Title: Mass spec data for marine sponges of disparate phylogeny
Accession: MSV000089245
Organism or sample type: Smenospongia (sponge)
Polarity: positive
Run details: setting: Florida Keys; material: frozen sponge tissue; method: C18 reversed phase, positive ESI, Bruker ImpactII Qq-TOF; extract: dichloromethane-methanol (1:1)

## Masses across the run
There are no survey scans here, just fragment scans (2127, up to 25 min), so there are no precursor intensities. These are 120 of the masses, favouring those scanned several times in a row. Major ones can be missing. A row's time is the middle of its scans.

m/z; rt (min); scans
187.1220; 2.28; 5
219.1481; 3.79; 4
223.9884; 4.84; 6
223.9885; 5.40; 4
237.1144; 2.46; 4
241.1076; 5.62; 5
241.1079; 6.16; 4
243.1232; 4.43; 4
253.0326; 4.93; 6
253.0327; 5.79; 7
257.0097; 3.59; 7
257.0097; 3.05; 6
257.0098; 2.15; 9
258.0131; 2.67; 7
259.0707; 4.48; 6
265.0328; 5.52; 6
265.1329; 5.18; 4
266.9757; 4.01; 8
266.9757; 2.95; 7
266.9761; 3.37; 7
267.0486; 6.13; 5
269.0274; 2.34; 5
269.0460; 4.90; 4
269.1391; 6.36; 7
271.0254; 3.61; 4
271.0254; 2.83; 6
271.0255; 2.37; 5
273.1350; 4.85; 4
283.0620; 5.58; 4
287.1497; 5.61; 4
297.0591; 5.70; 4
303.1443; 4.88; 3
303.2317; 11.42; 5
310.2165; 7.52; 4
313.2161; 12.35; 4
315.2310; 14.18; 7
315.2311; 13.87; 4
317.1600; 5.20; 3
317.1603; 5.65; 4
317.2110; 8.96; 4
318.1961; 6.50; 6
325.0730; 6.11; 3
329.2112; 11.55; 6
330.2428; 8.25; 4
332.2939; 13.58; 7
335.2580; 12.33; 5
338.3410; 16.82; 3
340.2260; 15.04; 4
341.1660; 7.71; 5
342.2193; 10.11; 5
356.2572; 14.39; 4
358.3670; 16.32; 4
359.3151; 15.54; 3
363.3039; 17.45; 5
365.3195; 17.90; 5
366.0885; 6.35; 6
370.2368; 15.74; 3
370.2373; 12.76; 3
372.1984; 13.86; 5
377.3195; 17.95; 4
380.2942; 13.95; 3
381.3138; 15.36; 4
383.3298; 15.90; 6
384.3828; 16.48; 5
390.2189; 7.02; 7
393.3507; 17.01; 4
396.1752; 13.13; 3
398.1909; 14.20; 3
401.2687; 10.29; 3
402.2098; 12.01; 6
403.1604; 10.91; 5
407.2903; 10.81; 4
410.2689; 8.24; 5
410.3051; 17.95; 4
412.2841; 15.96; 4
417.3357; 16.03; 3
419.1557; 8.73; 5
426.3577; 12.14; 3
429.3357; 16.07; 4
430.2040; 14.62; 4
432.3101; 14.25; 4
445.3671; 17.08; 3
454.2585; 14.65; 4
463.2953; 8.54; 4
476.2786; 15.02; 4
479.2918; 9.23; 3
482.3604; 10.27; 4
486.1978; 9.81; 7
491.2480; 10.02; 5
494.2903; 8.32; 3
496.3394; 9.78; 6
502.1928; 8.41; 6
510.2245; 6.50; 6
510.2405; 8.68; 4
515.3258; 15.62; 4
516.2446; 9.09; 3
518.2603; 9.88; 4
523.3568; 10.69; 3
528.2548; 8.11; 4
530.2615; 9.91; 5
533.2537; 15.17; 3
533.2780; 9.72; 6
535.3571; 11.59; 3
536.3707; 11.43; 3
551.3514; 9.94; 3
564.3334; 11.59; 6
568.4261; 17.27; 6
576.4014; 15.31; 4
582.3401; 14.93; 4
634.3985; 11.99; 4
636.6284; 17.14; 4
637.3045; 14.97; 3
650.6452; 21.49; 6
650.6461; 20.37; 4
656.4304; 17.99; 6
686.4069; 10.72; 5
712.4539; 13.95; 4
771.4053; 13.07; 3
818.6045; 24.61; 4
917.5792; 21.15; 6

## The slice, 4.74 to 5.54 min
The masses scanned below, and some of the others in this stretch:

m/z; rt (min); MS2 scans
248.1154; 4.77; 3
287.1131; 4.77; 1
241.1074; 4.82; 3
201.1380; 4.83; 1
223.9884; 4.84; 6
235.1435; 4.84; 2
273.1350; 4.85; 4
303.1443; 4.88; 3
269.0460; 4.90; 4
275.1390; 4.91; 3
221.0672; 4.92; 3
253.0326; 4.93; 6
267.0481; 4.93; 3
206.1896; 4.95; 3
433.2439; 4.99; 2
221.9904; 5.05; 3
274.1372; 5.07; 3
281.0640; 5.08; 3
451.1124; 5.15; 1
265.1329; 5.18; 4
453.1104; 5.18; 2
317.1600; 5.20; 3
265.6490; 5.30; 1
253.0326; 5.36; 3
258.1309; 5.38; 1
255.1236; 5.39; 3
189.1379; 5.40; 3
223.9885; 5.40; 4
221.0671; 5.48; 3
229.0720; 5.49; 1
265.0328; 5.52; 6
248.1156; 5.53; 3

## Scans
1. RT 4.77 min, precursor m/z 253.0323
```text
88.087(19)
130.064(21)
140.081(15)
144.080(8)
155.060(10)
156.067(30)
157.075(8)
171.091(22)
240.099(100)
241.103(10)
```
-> Likely formula C11H13BrN2 ([M+H]+, ion C11H14BrN2+). Much of the strong signal is not assigned to this ion.

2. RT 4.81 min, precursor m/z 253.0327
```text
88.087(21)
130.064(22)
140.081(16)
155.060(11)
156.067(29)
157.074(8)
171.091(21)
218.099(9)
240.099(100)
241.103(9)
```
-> Likely formula C11H13BrN2 ([M+H]+, ion C11H14BrN2+). Much of the strong signal is not assigned to this ion.

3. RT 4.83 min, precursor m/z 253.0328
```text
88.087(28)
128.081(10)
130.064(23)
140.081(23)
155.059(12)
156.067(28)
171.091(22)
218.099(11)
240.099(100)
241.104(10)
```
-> Likely formula C11H13BrN2 ([M+H]+, ion C11H14BrN2+). Much of the strong signal is not assigned to this ion.

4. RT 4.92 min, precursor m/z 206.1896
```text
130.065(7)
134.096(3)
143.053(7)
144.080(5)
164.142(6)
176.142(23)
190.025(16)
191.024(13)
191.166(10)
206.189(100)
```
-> Likely formula C14H23N ([M+H]+, ion C14H24N+).

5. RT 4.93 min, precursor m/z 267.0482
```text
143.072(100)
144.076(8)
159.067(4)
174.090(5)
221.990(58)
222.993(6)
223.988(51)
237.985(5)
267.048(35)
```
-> [M+H]+ of C12H15BrN2; a weak lead is 5-Bromo-DMT, CN(C)CCc1c[nH]c2ccc(Br)cc12 or something close to it. (p = 0.51). Likely class: Indoles and derivatives.
Peak formulas, by exact mass: 267.048: precursor; 221.990: C10H9BrN+ loss of C2H7N; 143.072: C10H9N+•
Possible structures for C12H15BrN2 [M+H]+ (probability): 5-Bromo-DMT, CN(C)CCc1c[nH]c2ccc(Br)cc12 (0.24); 2-(6-bromo-1H-indol-3-yl)-N,N-dimethylethanamine, CN(C)CCc1c[nH]c2cc(Br)ccc12 (0.07); 2-(4-bromo-1H-indol-3-yl)-N,N-dimethylethanamine, CN(C)CCc1c[nH]c2cccc(Br)c12 (0.03); none of these (0.66)

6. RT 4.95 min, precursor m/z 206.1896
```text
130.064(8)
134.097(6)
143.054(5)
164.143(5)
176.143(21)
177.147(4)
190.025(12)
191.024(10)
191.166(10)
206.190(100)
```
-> Likely formula C14H23N ([M+H]+, ion C14H24N+).

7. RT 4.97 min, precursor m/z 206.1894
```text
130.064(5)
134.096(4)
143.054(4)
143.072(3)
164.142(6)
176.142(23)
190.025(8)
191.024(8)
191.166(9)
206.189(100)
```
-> Likely formula C14H23N ([M+H]+, ion C14H24N+). (p = 0.94).
Peak formulas, by exact mass: 206.189: precursor; 176.142: C12H18N+ loss of C2H6; 164.142: C11H18N+ loss of C3H6; 134.096: C9H12N+ loss of C5H12
Possible structures for C14H23N [M+H]+ (probability): N,N-dimethyl-2,6-di(propan-2-yl)aniline, CC(C)c1cccc(C(C)C)c1N(C)C (0.24); 2,6-ditert-butyl-4-methylpyridine, Cc1cc(C(C)(C)C)nc(C(C)(C)C)c1 (0.09); N,4-dimethyl-2,6-di(propan-2-yl)aniline, CNc1c(C(C)C)cc(C)cc1C(C)C (0.04); none of these (0.63)

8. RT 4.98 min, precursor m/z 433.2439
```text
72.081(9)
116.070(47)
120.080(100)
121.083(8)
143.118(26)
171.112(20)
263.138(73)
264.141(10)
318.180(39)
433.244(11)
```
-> Likely formula C22H32N4O5 ([M+H]+, ion C22H33N4O5+). (p = 0.98).
Peak formulas, by exact mass: 433.244: precursor; 318.180: C17H24N3O3+ loss of C5H9NO2; 263.138: C14H19N2O3+ loss of C8H14N2O2; 171.112: C8H15N2O2+; 143.118: C7H15N2O+; 120.080: C8H10N+; 116.070: C5H10NO2+; 72.081: C4H10N+
Possible structures for C22H32N4O5 [M+H]+ (probability): CC(C)CC(NC(=O)CN)C(=O)NC(Cc1ccccc1)C(=O)N1CCCC1C(=O)O (in silico) (0.09); CCC(C)C(NC(=O)CN)C(=O)NC(Cc1ccccc1)C(=O)N1CCCC1C(=O)O (in silico) (0.05); none of these (0.86)

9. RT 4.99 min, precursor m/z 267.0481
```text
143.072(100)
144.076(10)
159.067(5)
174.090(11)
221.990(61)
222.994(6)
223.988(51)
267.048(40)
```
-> [M+H]+ of C12H15BrN2; a weak lead is 5-Bromo-DMT, CN(C)CCc1c[nH]c2ccc(Br)cc12 or something close to it. (p = 0.51). Likely class: Indoles and derivatives.
Peak formulas, by exact mass: 267.048: precursor; 221.990: C10H9BrN+ loss of C2H7N; 143.072: C10H9N+•
Possible structures for C12H15BrN2 [M+H]+ (probability): 5-Bromo-DMT, CN(C)CCc1c[nH]c2ccc(Br)cc12 (0.24); 2-(6-bromo-1H-indol-3-yl)-N,N-dimethylethanamine, CN(C)CCc1c[nH]c2cc(Br)ccc12 (0.07); 2-(4-bromo-1H-indol-3-yl)-N,N-dimethylethanamine, CN(C)CCc1c[nH]c2cccc(Br)c12 (0.03); none of these (0.66)

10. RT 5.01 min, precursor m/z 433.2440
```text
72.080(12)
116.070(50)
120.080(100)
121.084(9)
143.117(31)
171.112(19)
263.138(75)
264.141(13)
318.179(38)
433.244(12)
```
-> Likely formula C22H32N4O5 ([M+H]+, ion C22H33N4O5+). (p = 0.96). Likely class: Polypeptides.
Peak formulas, by exact mass: 433.244: precursor; 318.179: C17H24N3O3+ loss of C5H9NO2; 263.138: C14H19N2O3+ loss of C8H14N2O2; 171.112: C8H15N2O2+; 143.117: C7H15N2O+; 120.080: C8H10N+; 116.070: C5H10NO2+; 72.080: C4H10N+
Possible structures for C22H32N4O5 [M+H]+ (probability): CC(N)C(=O)NC(C(=O)NC(Cc1ccccc1)C(=O)N1CCCC1C(=O)O)C(C)C (in silico) (0.14); none of these (0.86)

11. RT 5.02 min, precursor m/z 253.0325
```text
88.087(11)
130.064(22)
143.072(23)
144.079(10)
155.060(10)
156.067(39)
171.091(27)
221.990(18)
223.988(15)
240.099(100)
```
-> Likely formula C11H13BrN2 ([M+H]+, ion C11H14BrN2+). Much of the strong signal is not assigned to this ion.

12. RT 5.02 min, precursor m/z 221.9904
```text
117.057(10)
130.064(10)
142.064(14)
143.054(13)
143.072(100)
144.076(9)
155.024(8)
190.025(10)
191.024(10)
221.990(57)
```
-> Ion formula probably C10H9BrN+. Another ion of the same compound would help confirm this. (p = 0.80).
Peak formulas, by exact mass: 221.990: precursor; 143.072: C10H9N+•; 142.064: C10H8N+ loss of HBr; 130.064: C9H8N+ loss of CHBr; 117.057: C8H7N+•

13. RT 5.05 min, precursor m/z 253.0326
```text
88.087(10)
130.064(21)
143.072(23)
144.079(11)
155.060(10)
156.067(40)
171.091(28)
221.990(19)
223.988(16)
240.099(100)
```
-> Likely formula C11H13BrN2 ([M+H]+, ion C11H14BrN2+). Much of the strong signal is not assigned to this ion.

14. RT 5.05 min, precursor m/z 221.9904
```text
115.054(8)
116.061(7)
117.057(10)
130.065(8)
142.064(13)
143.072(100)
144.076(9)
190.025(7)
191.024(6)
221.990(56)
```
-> Likely formula C10H8BrN ([M+H]+, ion C10H9BrN+). (p = 0.94).
Peak formulas, by exact mass: 221.990: precursor; 143.072: C10H9N+•; 142.064: C10H8N+ loss of HBr; 130.065: C9H8N+ loss of CHBr; 117.057: C8H7N+•; 115.054: C9H7+ loss of CH2BrN

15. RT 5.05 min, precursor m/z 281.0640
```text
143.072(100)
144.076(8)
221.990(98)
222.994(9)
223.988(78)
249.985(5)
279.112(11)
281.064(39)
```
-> Ion formula C13H18BrN2+; adduct and structure open. (p = 1.00).
Peak formulas, by exact mass: 281.064: precursor; 221.990: C10H9BrN+ loss of C3H9N; 143.072: C10H9N+•
Possible structures for C13H18BrN2 [M]+ (probability): 2-(5-bromo-1H-indol-3-yl)ethyl-trimethylazanium, C[N+](C)(C)CCc1c[nH]c2ccc(Br)cc12 (0.17); C[N+](C)(C)CCc1c[nH]c2cc(Br)ccc12 (in silico) (0.04); none of these (0.79)

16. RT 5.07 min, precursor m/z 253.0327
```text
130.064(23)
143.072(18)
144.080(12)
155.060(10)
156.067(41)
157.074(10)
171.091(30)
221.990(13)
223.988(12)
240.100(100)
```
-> Likely formula C11H13BrN2 ([M+H]+, ion C11H14BrN2+). Much of the strong signal is not assigned to this ion.

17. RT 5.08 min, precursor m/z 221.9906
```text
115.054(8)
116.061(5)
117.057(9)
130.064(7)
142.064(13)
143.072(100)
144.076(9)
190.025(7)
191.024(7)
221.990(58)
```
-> Likely formula C10H8BrN ([M+H]+, ion C10H9BrN+). (p = 0.94).
Peak formulas, by exact mass: 221.990: precursor; 143.072: C10H9N+•; 142.064: C10H8N+ loss of HBr; 130.064: C9H8N+ loss of CHBr; 115.054: C9H7+ loss of CH2BrN

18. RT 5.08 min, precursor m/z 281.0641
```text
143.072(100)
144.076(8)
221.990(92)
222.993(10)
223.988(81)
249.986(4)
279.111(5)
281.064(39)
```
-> Ion formula C13H18BrN2+; adduct and structure open. (p = 1.00).
Peak formulas, by exact mass: 281.064: precursor; 221.990: C10H9BrN+ loss of C3H9N; 143.072: C10H9N+•
Possible structures for C13H18BrN2 [M]+ (probability): 2-(5-bromo-1H-indol-3-yl)ethyl-trimethylazanium, C[N+](C)(C)CCc1c[nH]c2ccc(Br)cc12 (0.17); C[N+](C)(C)CCc1c[nH]c2cc(Br)ccc12 (in silico) (0.04); none of these (0.79)

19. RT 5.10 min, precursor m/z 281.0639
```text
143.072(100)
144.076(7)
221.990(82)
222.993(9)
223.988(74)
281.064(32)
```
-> Ion formula C13H18BrN2+; adduct and structure open. (p = 1.00).
Peak formulas, by exact mass: 281.064: precursor; 221.990: C10H9BrN+ loss of C3H9N; 143.072: C10H9N+•
Possible structures for C13H18BrN2 [M]+ (probability): 2-(5-bromo-1H-indol-3-yl)ethyl-trimethylazanium, C[N+](C)(C)CCc1c[nH]c2ccc(Br)cc12 (0.17); C[N+](C)(C)CCc1c[nH]c2cc(Br)ccc12 (in silico) (0.04); none of these (0.79)

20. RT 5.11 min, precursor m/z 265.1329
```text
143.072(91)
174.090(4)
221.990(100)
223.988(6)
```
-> Ion formula probably C17H17N2O+. A better scan would help confirm this. Much of the strong signal is not assigned to this ion.

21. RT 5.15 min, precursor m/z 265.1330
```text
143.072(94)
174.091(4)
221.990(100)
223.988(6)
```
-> Ion formula probably C17H17N2O+. A better scan would help confirm this. Much of the strong signal is not assigned to this ion.

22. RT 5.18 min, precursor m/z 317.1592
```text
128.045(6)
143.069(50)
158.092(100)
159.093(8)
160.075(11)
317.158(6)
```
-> Tentative formulas, best first: C16H21N4O3+, score 0.09.

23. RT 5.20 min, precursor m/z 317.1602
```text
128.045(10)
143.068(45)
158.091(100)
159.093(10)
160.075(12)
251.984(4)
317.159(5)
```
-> Tentative formulas, best first: C16H21N4O3+, score 0.41.

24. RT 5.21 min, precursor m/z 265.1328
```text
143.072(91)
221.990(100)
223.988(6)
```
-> Ion formula probably C17H17N2O+. A better scan would help confirm this. Much of the strong signal is not assigned to this ion.

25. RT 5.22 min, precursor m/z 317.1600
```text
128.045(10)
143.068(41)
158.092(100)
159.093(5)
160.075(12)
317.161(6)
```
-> Tentative formulas, best first: C16H21N4O3+, score 0.35.

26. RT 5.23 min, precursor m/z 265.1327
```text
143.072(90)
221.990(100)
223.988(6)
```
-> Ion formula probably C17H17N2O+. A better scan would help confirm this. Much of the strong signal is not assigned to this ion.

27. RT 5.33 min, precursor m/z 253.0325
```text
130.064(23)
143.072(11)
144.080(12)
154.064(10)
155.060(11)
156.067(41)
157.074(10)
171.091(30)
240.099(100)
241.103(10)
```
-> Likely formula C11H13BrN2 ([M+H]+, ion C11H14BrN2+). Much of the strong signal is not assigned to this ion.

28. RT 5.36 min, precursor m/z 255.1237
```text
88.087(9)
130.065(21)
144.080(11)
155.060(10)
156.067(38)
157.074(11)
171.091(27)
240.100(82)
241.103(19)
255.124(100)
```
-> Likely formula C14H14N4O ([M+H]+, ion C14H15N4O+). (p = 0.94).
Peak formulas, by exact mass: 255.124: precursor; 240.100: C13H12N4O+•; 171.091: C11H11N2+ loss of C3H4N2O; 156.067: C10H8N2+•; 155.060: C10H7N2+ loss of C4H8N2O; 144.080: C10H10N+ loss of C4H5N3O; 130.065: C9H8N+ loss of C5H7N3O
Possible structures for C14H14N4O [M+H]+ (probability): [H]N=C1N(C)C(=O)C(=Cc2c[nH]c3ccccc23)N1C (0.30); CN=C1N=C(O)C(=Cc2c[nH]c3ccccc23)N1C (0.20); CNc1nc(C=C2C=Nc3ccccc32)c(O)n1C (0.11); none of these (0.39)

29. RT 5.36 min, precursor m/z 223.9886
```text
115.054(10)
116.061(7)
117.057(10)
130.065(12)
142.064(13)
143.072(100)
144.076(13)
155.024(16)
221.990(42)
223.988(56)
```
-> No confident match or formula.

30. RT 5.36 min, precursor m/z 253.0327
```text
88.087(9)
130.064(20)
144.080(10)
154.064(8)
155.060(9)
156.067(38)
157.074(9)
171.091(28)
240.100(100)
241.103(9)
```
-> Likely formula C11H13BrN2 ([M+H]+, ion C11H14BrN2+). Much of the strong signal is not assigned to this ion.

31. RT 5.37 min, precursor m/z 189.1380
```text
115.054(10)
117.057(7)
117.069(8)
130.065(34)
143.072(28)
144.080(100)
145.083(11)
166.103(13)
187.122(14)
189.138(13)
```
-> Likely formula C12H16N2 ([M+H]+, ion C12H17N2+). (p = 0.98). Likely class: Indoles and derivatives.
Peak formulas, by exact mass: 189.138: precursor; 144.080: C10H10N+ loss of C2H7N; 143.072: C10H9N+•; 130.065: C9H8N+ loss of C3H9N; 117.069: C9H9+ loss of C3H8N2; 115.054: C9H7+ loss of C3H10N2

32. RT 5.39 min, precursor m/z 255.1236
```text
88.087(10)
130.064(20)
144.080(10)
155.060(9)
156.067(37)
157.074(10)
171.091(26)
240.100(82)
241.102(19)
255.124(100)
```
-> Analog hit: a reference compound | CN1C(=N)N=C(Cc2c[nH]c3ccccc23)C1=O | [M+H]+ | delta +14.0157 | +CH2. Likely C14H14N4O, observed as [M+H]+. Treat the relationship as a lead only.
Peak formulas, by exact mass: 255.124: precursor; 240.100: C13H12N4O+•; 171.091: C11H11N2+ loss of C3H4N2O; 156.067: C10H8N2+•; 155.060: C10H7N2+ loss of C4H8N2O; 144.080: C10H10N+ loss of C4H5N3O; 130.064: C9H8N+ loss of C5H7N3O

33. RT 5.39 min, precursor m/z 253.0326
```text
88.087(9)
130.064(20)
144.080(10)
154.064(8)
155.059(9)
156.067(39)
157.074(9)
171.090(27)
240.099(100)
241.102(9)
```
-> Likely formula C11H13BrN2 ([M+H]+, ion C11H14BrN2+). Much of the strong signal is not assigned to this ion.

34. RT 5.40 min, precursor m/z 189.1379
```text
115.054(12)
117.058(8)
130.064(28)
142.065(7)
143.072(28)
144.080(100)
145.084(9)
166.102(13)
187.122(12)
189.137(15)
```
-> Likely formula C12H16N2 ([M+H]+, ion C12H17N2+). (p = 0.97). Likely class: Indoles and derivatives.
Peak formulas, by exact mass: 189.137: precursor; 144.080: C10H10N+ loss of C2H7N; 143.072: C10H9N+•; 130.064: C9H8N+ loss of C3H9N; 115.054: C9H7+ loss of C3H10N2

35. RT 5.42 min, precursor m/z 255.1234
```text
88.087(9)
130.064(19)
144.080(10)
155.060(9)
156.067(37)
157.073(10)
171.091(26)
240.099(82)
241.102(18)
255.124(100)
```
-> Level 3: related to the [M+H]+ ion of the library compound, CN1C(=N)N=C(Cc2c[nH]c3ccccc23)C1=O, with +CH2 (+14.0157 Da). Likely C14H14N4O, observed as [M+H]+. The link is tentative.
Peak formulas, by exact mass: 255.124: precursor; 240.099: C13H12N4O+•; 171.091: C11H11N2+ loss of C3H4N2O; 156.067: C10H8N2+•; 155.060: C10H7N2+ loss of C4H8N2O; 144.080: C10H10N+ loss of C4H5N3O; 130.064: C9H8N+ loss of C5H7N3O

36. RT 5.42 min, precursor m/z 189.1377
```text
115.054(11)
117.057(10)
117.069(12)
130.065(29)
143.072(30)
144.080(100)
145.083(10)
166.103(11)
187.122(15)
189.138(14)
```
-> Likely formula C12H16N2 ([M+H]+, ion C12H17N2+). (p = 0.98). Likely class: Indoles and derivatives.
Peak formulas, by exact mass: 189.138: precursor; 144.080: C10H10N+ loss of C2H7N; 143.072: C10H9N+•; 130.065: C9H8N+ loss of C3H9N; 117.069: C9H9+ loss of C3H8N2; 115.054: C9H7+ loss of C3H10N2

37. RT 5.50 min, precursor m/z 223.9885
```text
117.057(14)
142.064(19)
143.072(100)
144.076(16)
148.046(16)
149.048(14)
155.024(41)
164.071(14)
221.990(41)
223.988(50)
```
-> Unknown.

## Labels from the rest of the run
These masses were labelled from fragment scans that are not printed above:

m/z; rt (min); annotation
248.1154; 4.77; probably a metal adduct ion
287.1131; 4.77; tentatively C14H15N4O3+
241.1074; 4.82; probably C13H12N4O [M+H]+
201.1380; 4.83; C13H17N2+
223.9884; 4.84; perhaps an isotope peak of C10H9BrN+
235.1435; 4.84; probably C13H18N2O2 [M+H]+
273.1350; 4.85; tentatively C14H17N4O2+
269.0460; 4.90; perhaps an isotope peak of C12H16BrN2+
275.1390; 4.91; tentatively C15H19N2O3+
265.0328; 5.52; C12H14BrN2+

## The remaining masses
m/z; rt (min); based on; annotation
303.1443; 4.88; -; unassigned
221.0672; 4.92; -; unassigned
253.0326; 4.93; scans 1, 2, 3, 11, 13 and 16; probably C11H13BrN2 [M+H]+ (the spectrum may be mixed)
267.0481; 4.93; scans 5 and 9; tentatively 5-Bromo-DMT or an isomer, C12H15BrN2 [M+H]+
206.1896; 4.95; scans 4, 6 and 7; probably C14H23N [M+H]+
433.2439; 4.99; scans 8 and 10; probably C22H32N4O5 [M+H]+
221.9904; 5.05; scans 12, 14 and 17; probably C10H8BrN [M+H]+
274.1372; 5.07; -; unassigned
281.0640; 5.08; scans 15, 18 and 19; C13H18BrN2+
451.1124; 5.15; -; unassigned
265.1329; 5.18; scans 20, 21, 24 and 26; tentatively C17H17N2O+ (the spectrum may be mixed)
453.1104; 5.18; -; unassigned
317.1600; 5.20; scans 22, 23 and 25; unassigned
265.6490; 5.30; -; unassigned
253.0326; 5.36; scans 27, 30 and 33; probably C11H13BrN2 [M+H]+ (the spectrum may be mixed)
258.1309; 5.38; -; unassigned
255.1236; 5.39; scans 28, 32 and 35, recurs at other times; probably C14H14N4O [M+H]+ (perhaps background, or a peak's tail)
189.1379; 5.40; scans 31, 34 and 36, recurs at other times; probably C12H16N2 [M+H]+ (perhaps background, or a peak's tail)
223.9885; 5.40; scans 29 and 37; unassigned
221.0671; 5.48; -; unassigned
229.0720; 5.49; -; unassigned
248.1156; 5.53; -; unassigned